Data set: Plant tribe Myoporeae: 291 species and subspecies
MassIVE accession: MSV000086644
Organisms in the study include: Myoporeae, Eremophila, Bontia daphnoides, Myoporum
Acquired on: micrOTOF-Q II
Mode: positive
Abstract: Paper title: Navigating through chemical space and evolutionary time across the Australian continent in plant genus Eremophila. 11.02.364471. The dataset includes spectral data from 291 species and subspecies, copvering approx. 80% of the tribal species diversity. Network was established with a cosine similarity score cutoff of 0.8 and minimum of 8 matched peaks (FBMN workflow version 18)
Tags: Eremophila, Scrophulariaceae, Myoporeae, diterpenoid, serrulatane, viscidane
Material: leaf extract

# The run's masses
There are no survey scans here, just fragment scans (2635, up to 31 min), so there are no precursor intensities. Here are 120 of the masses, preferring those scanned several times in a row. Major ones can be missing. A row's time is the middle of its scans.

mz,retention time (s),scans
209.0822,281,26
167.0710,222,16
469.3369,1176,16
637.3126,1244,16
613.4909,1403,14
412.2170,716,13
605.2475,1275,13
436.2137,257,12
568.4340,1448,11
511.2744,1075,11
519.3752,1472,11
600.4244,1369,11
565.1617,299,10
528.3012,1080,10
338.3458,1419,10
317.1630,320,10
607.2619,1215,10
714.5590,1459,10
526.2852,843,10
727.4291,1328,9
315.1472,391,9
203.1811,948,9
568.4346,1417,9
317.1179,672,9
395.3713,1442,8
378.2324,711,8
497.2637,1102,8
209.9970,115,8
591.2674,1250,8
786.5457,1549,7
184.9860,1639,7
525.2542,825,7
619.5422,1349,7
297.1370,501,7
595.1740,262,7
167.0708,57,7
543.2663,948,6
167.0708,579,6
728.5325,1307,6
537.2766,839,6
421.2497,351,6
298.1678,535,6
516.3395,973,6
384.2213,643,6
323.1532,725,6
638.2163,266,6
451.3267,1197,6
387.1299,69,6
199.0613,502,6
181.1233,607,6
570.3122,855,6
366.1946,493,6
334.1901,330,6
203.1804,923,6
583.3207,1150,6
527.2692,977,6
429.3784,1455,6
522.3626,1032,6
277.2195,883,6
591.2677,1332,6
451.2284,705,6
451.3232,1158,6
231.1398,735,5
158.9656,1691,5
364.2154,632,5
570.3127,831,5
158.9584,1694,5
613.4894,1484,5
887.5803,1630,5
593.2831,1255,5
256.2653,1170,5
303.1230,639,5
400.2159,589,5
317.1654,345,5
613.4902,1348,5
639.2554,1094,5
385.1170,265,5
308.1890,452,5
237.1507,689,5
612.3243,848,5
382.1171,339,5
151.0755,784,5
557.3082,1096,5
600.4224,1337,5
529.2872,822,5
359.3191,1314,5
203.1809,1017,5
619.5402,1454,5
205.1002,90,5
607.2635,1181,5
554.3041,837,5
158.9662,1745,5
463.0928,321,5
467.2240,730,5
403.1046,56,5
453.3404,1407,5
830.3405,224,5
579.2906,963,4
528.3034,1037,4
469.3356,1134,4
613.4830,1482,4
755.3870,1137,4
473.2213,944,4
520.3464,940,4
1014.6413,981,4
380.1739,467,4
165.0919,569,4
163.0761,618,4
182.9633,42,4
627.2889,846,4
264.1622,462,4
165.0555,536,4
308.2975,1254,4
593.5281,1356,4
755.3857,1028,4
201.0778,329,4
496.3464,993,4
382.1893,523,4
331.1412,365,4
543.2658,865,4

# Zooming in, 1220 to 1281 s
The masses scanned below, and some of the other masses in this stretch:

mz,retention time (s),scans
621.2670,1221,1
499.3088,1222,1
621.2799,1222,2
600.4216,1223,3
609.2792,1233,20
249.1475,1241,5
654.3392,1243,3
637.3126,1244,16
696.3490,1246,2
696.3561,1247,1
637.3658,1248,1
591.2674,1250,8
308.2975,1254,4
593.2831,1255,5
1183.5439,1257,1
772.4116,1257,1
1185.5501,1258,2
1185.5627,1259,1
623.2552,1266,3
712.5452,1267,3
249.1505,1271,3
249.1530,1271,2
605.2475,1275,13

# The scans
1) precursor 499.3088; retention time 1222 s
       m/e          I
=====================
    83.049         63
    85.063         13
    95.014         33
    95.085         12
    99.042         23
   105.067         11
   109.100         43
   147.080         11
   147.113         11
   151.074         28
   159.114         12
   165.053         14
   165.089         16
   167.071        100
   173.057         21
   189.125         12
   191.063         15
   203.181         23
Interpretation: Ion formula probably C30H43O6+. This spectrum alone may not be enough to confirm it. Estimated probability 0.58.

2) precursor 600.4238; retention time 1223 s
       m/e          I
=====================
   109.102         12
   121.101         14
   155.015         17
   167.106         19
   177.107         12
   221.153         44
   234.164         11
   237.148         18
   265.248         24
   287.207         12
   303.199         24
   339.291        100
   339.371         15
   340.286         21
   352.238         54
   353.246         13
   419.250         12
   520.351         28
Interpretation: By mass alone: 121.101 C9H13+, 109.102 C8H13+.

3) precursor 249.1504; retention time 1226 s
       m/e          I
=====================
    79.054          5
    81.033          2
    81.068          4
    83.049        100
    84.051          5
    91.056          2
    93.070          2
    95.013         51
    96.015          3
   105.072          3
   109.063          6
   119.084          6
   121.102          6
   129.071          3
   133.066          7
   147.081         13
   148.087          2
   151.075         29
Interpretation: Fragments: 151.075 C9H11O2+, 95.013 C5H3O2+, 83.049 C5H7O+. Ion C15H21O3+, likely [M+H]+ of C15H20O3; structure open. Estimated probability 0.93.
Structure candidates for C15H20O3 [M+H]+, most likely first: 0.24 Dehydrongaione, CC(C)=CC(=O)CC1(C)CCC(c2ccoc2)O1; 0.08 1-(furan-3-yl)-4,8-dimethylnon-7-ene-1,6-dione, CC(C)=CC(=O)CC(C)CCC(=O)c1ccoc1; 0.07 CC(C)=CC(=O)C1C(C)CCC1(O)c1ccoc1; 0.61 not listed

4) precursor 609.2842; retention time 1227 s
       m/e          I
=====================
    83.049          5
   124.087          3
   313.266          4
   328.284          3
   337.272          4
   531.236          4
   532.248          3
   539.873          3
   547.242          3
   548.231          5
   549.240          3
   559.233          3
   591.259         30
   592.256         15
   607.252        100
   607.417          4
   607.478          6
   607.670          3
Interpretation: Tentative formulas, best first: C40H37N2O4+ 0.08. Neutral losses: NH3 to 592.256.

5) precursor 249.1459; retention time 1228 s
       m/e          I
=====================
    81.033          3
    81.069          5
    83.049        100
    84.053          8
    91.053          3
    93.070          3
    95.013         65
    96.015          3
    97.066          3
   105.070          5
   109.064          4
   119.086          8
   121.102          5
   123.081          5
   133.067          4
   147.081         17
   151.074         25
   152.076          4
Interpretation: Tentative formulas, best first: C10H21N2O5+ 0.25. By mass alone: 121.102 C9H13+.

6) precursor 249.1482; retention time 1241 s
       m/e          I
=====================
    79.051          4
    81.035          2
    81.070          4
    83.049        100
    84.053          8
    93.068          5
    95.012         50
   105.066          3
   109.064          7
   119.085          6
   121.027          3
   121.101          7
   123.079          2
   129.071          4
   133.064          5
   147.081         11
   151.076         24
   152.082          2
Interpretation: Ion C15H21O3+, likely [M+H]+ of C15H20O3; structure open. Estimated probability 0.93.
Structure candidates for C15H20O3 [M+H]+, most likely first: 0.24 Dehydrongaione, CC(C)=CC(=O)CC1(C)CCC(c2ccoc2)O1; 0.08 1-(furan-3-yl)-4,8-dimethylnon-7-ene-1,6-dione, CC(C)=CC(=O)CC(C)CCC(=O)c1ccoc1; 0.07 CC(C)=CC(=O)C1C(C)CCC1(O)c1ccoc1; 0.61 not listed

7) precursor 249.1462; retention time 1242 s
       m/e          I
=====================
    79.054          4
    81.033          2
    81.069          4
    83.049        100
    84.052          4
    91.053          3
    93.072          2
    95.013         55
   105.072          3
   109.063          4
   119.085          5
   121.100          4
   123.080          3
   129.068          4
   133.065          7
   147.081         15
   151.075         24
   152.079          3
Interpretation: Tentative formulas, best first: C10H21N2O5+ 0.22. By mass alone: 95.013 C5H3O2+.

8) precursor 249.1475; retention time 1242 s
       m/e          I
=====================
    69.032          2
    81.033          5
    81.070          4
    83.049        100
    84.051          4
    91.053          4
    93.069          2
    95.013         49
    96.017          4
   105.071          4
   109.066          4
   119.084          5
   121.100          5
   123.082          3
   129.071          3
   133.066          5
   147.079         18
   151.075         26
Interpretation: Assigned ions: 151.075 C9H11O2+, 95.013 C5H3O2+, 83.049 C5H7O+. Ion C15H21O3+, likely [M+H]+ of C15H20O3; structure open. Estimated probability 0.93.
Structure candidates for C15H20O3 [M+H]+, most likely first: 0.24 Dehydrongaione, CC(C)=CC(=O)CC1(C)CCC(c2ccoc2)O1; 0.08 1-(furan-3-yl)-4,8-dimethylnon-7-ene-1,6-dione, CC(C)=CC(=O)CC(C)CCC(=O)c1ccoc1; 0.07 CC(C)=CC(=O)C1C(C)CCC1(O)c1ccoc1; 0.61 not listed

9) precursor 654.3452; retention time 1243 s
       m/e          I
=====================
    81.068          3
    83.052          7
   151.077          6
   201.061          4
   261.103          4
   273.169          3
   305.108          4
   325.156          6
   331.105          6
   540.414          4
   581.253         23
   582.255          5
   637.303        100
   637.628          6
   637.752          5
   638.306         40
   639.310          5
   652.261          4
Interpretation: Tentative formulas, best first: C33H53NO10P+ 0.23.

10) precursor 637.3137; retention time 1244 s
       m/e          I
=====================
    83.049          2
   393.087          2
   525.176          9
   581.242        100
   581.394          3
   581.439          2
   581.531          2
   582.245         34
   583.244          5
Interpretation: Tentative formulas, best first: C29H49O15+ 0.12. Neutral losses: C4H8 to 581.242.

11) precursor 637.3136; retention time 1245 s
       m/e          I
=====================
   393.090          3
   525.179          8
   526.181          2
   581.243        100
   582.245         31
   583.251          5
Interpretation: Tentative formulas, best first: C27H50NaO15+ 0.10. Neutral losses: C4H8 to 581.243.

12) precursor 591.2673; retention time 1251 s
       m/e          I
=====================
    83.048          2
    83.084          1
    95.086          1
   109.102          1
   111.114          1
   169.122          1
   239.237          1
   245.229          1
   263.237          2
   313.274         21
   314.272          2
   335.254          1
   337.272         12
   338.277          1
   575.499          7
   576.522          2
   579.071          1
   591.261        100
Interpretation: By mass alone: 95.086 C7H11+, 83.084 C6H11+.

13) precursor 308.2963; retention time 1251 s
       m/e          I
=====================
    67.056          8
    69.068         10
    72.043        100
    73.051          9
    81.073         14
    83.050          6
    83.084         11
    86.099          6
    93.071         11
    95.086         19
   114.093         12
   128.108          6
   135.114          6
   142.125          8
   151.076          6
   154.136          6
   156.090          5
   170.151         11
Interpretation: Peaks explained: 95.086 C7H11+, 72.043 C3H6NO+. A weak lead: FA 18:2 amide of dimethylamine, C20H37NO, [M+H]+. Estimated probability 0.60.

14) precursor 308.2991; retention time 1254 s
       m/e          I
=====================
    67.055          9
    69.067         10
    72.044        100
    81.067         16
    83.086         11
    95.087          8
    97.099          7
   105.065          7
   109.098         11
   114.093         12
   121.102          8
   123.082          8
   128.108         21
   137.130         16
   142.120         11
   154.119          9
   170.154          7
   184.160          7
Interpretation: Tentative formulas, best first: C20H38NO+ 0.31. By mass alone: 97.099 C7H13+, 83.086 C6H11+, 72.044 C3H6NO+, 67.055 C5H7+.

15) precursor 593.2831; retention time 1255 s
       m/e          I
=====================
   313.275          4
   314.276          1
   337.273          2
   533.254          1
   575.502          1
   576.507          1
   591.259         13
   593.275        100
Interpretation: Tentative formulas, best first: C27H45O14+ 0.49.

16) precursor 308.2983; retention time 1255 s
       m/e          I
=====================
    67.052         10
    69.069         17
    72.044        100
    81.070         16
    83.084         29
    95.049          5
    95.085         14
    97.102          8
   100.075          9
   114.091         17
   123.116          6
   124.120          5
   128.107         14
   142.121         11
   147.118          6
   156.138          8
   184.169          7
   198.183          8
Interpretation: Assigned product ions: 128.107 C7H14NO+, 114.091 C6H12NO+, 83.084 C6H11+, 81.070 C6H9+, 72.044 C3H6NO+, 69.069 C5H9+. A weak lead: FA 18:2 amide of dimethylamine, C20H37NO, [M+H]+. Estimated probability 0.62.

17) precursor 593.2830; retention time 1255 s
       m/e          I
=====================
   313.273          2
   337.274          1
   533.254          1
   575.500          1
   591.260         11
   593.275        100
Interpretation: Tentative formulas, best first: C27H45O14+ 0.27.

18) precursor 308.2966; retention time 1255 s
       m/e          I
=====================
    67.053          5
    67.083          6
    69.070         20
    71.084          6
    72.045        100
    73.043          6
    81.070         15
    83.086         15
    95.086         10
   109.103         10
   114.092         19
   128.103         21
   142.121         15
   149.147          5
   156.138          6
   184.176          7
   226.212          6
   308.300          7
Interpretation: Peaks explained: 72.045 C3H6NO+, 69.070 C5H9+. A weak lead: FA 18:2 amide of dimethylamine, C20H37NO, [M+H]+. Estimated probability 0.61.

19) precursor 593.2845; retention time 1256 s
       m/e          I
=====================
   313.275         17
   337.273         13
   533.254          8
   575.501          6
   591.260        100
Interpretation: Tentative formulas, best first: C27H45O14+ 0.27.

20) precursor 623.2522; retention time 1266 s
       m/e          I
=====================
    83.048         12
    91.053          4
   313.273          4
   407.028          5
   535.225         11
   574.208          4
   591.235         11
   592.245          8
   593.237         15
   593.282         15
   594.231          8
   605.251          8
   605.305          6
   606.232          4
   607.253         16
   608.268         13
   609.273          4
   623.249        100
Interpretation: Neutral losses: CH2O to 593.237.

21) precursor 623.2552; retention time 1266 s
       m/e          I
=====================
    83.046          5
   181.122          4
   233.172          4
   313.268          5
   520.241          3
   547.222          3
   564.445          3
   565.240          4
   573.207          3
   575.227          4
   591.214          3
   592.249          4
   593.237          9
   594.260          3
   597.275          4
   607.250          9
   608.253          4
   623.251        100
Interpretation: Neutral losses: CH2O to 593.237.

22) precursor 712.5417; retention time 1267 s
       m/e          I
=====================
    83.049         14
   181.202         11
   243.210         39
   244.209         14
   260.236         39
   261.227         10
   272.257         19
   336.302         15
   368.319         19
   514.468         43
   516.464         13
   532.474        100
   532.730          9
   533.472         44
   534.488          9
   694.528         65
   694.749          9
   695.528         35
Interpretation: Ion formula probably C40H74NO9+. Estimated probability 0.82.

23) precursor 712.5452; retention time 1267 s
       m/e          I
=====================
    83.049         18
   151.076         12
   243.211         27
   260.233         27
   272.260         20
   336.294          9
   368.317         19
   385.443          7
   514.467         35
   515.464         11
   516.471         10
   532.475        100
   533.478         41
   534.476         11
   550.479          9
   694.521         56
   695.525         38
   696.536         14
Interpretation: A weak lead: HexCer 34:3;O3, C40H73NO9, [M+H]+. This scan alone may not settle the call. Estimated probability 0.52.

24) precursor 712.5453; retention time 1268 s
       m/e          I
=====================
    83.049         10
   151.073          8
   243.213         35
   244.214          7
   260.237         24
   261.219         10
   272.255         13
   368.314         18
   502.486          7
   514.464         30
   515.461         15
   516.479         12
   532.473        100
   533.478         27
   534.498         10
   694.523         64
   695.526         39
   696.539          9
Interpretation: A weak lead: HexCer 34:3;O3, C40H73NO9, [M+H]+. This scan alone may not settle the call. Estimated probability 0.52.

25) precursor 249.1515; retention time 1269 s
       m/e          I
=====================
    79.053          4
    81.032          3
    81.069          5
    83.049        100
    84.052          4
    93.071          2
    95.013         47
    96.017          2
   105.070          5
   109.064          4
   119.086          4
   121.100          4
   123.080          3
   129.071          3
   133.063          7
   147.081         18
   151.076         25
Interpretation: Peaks explained: 151.076 C9H11O2+, 147.081 C10H11O+, 95.013 C5H3O2+, 83.049 C5H7O+. Ion C15H21O3+, likely [M+H]+ of C15H20O3; structure open. Estimated probability 0.86.
Structure candidates for C15H20O3 [M+H]+, most likely first: 0.15 Dehydrongaione, CC(C)=CC(=O)CC1(C)CCC(c2ccoc2)O1; 0.15 1-(furan-3-yl)-4,8-dimethylnon-7-ene-1,6-dione, CC(C)=CC(=O)CC(C)CCC(=O)c1ccoc1; 0.05 CC(C)=CC(=O)C1C(C)CCC1(O)c1ccoc1; 0.65 not listed

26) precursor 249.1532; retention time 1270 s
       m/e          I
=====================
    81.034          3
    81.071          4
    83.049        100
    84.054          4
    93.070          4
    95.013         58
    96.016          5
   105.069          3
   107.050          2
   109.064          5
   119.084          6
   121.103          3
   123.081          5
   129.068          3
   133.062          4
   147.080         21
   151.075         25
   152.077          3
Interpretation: Tentative formulas, best first: C12H25O3S+ 0.28.

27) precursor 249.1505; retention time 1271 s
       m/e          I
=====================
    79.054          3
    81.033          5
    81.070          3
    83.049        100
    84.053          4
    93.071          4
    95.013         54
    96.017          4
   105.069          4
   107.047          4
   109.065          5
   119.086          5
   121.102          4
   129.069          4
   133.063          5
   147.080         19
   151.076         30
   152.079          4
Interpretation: Fragment formulas: 151.076 C9H11O2+, 147.080 C10H11O+, 109.065 C7H9O+, 95.013 C5H3O2+, 83.049 C5H7O+, 81.033 C5H5O+. Ion C15H21O3+, likely [M+H]+ of C15H20O3; structure open. Estimated probability 0.93.
Structure candidates for C15H20O3 [M+H]+, most likely first: 0.24 Dehydrongaione, CC(C)=CC(=O)CC1(C)CCC(c2ccoc2)O1; 0.08 1-(furan-3-yl)-4,8-dimethylnon-7-ene-1,6-dione, CC(C)=CC(=O)CC(C)CCC(=O)c1ccoc1; 0.07 CC(C)=CC(=O)C1C(C)CCC1(O)c1ccoc1; 0.61 not listed

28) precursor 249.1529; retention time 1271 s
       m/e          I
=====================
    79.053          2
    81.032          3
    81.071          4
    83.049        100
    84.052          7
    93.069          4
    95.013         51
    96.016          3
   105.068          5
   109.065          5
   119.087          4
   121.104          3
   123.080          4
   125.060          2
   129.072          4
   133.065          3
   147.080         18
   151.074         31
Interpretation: Fragment formulas: 151.074 C9H11O2+, 95.013 C5H3O2+, 83.049 C5H7O+. Ion C15H21O3+, likely [M+H]+ of C15H20O3; structure open. Estimated probability 0.86.
Structure candidates for C15H20O3 [M+H]+, most likely first: 0.15 Dehydrongaione, CC(C)=CC(=O)CC1(C)CCC(c2ccoc2)O1; 0.15 1-(furan-3-yl)-4,8-dimethylnon-7-ene-1,6-dione, CC(C)=CC(=O)CC(C)CCC(=O)c1ccoc1; 0.05 CC(C)=CC(=O)C1C(C)CCC1(O)c1ccoc1; 0.65 not listed

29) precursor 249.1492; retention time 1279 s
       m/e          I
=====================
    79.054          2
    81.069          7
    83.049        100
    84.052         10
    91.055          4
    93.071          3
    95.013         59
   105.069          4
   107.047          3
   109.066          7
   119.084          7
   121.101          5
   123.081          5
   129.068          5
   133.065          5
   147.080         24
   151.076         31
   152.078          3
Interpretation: Fragments: 151.076 C9H11O2+, 95.013 C5H3O2+, 83.049 C5H7O+. Ion C15H21O3+, likely [M+H]+ of C15H20O3; structure open. Estimated probability 0.93.
Structure candidates for C15H20O3 [M+H]+, most likely first: 0.24 Dehydrongaione, CC(C)=CC(=O)CC1(C)CCC(c2ccoc2)O1; 0.08 1-(furan-3-yl)-4,8-dimethylnon-7-ene-1,6-dione, CC(C)=CC(=O)CC(C)CCC(=O)c1ccoc1; 0.07 CC(C)=CC(=O)C1C(C)CCC1(O)c1ccoc1; 0.61 not listed

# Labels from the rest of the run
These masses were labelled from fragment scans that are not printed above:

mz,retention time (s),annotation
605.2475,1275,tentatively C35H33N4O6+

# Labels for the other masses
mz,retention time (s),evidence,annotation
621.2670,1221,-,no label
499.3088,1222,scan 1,tentatively C30H43O6+
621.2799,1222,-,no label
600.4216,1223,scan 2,no label
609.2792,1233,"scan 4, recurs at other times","no label (perhaps background, or a peak's tail)"
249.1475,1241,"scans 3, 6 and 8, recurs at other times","probably C15H20O3 [M+H]+ (perhaps background, or a peak's tail)"
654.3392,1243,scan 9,no label
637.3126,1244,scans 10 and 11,no label
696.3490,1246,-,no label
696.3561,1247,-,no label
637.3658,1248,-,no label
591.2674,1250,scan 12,no label
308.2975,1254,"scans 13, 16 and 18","tentatively FA 18:2 amide of dimethylamine, C20H37NO [M+H]+"
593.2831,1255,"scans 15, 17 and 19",no label
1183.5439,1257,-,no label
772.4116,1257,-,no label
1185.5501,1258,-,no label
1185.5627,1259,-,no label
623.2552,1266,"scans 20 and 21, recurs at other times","no label (perhaps background, or a peak's tail)"
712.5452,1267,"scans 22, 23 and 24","tentatively HexCer 34:3;O3, C40H73NO9 [M+H]+"
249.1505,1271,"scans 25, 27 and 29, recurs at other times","probably C15H20O3 [M+H]+ (perhaps background, or a peak's tail)"
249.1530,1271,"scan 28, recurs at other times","probably C15H20O3 [M+H]+ (perhaps background, or a peak's tail)"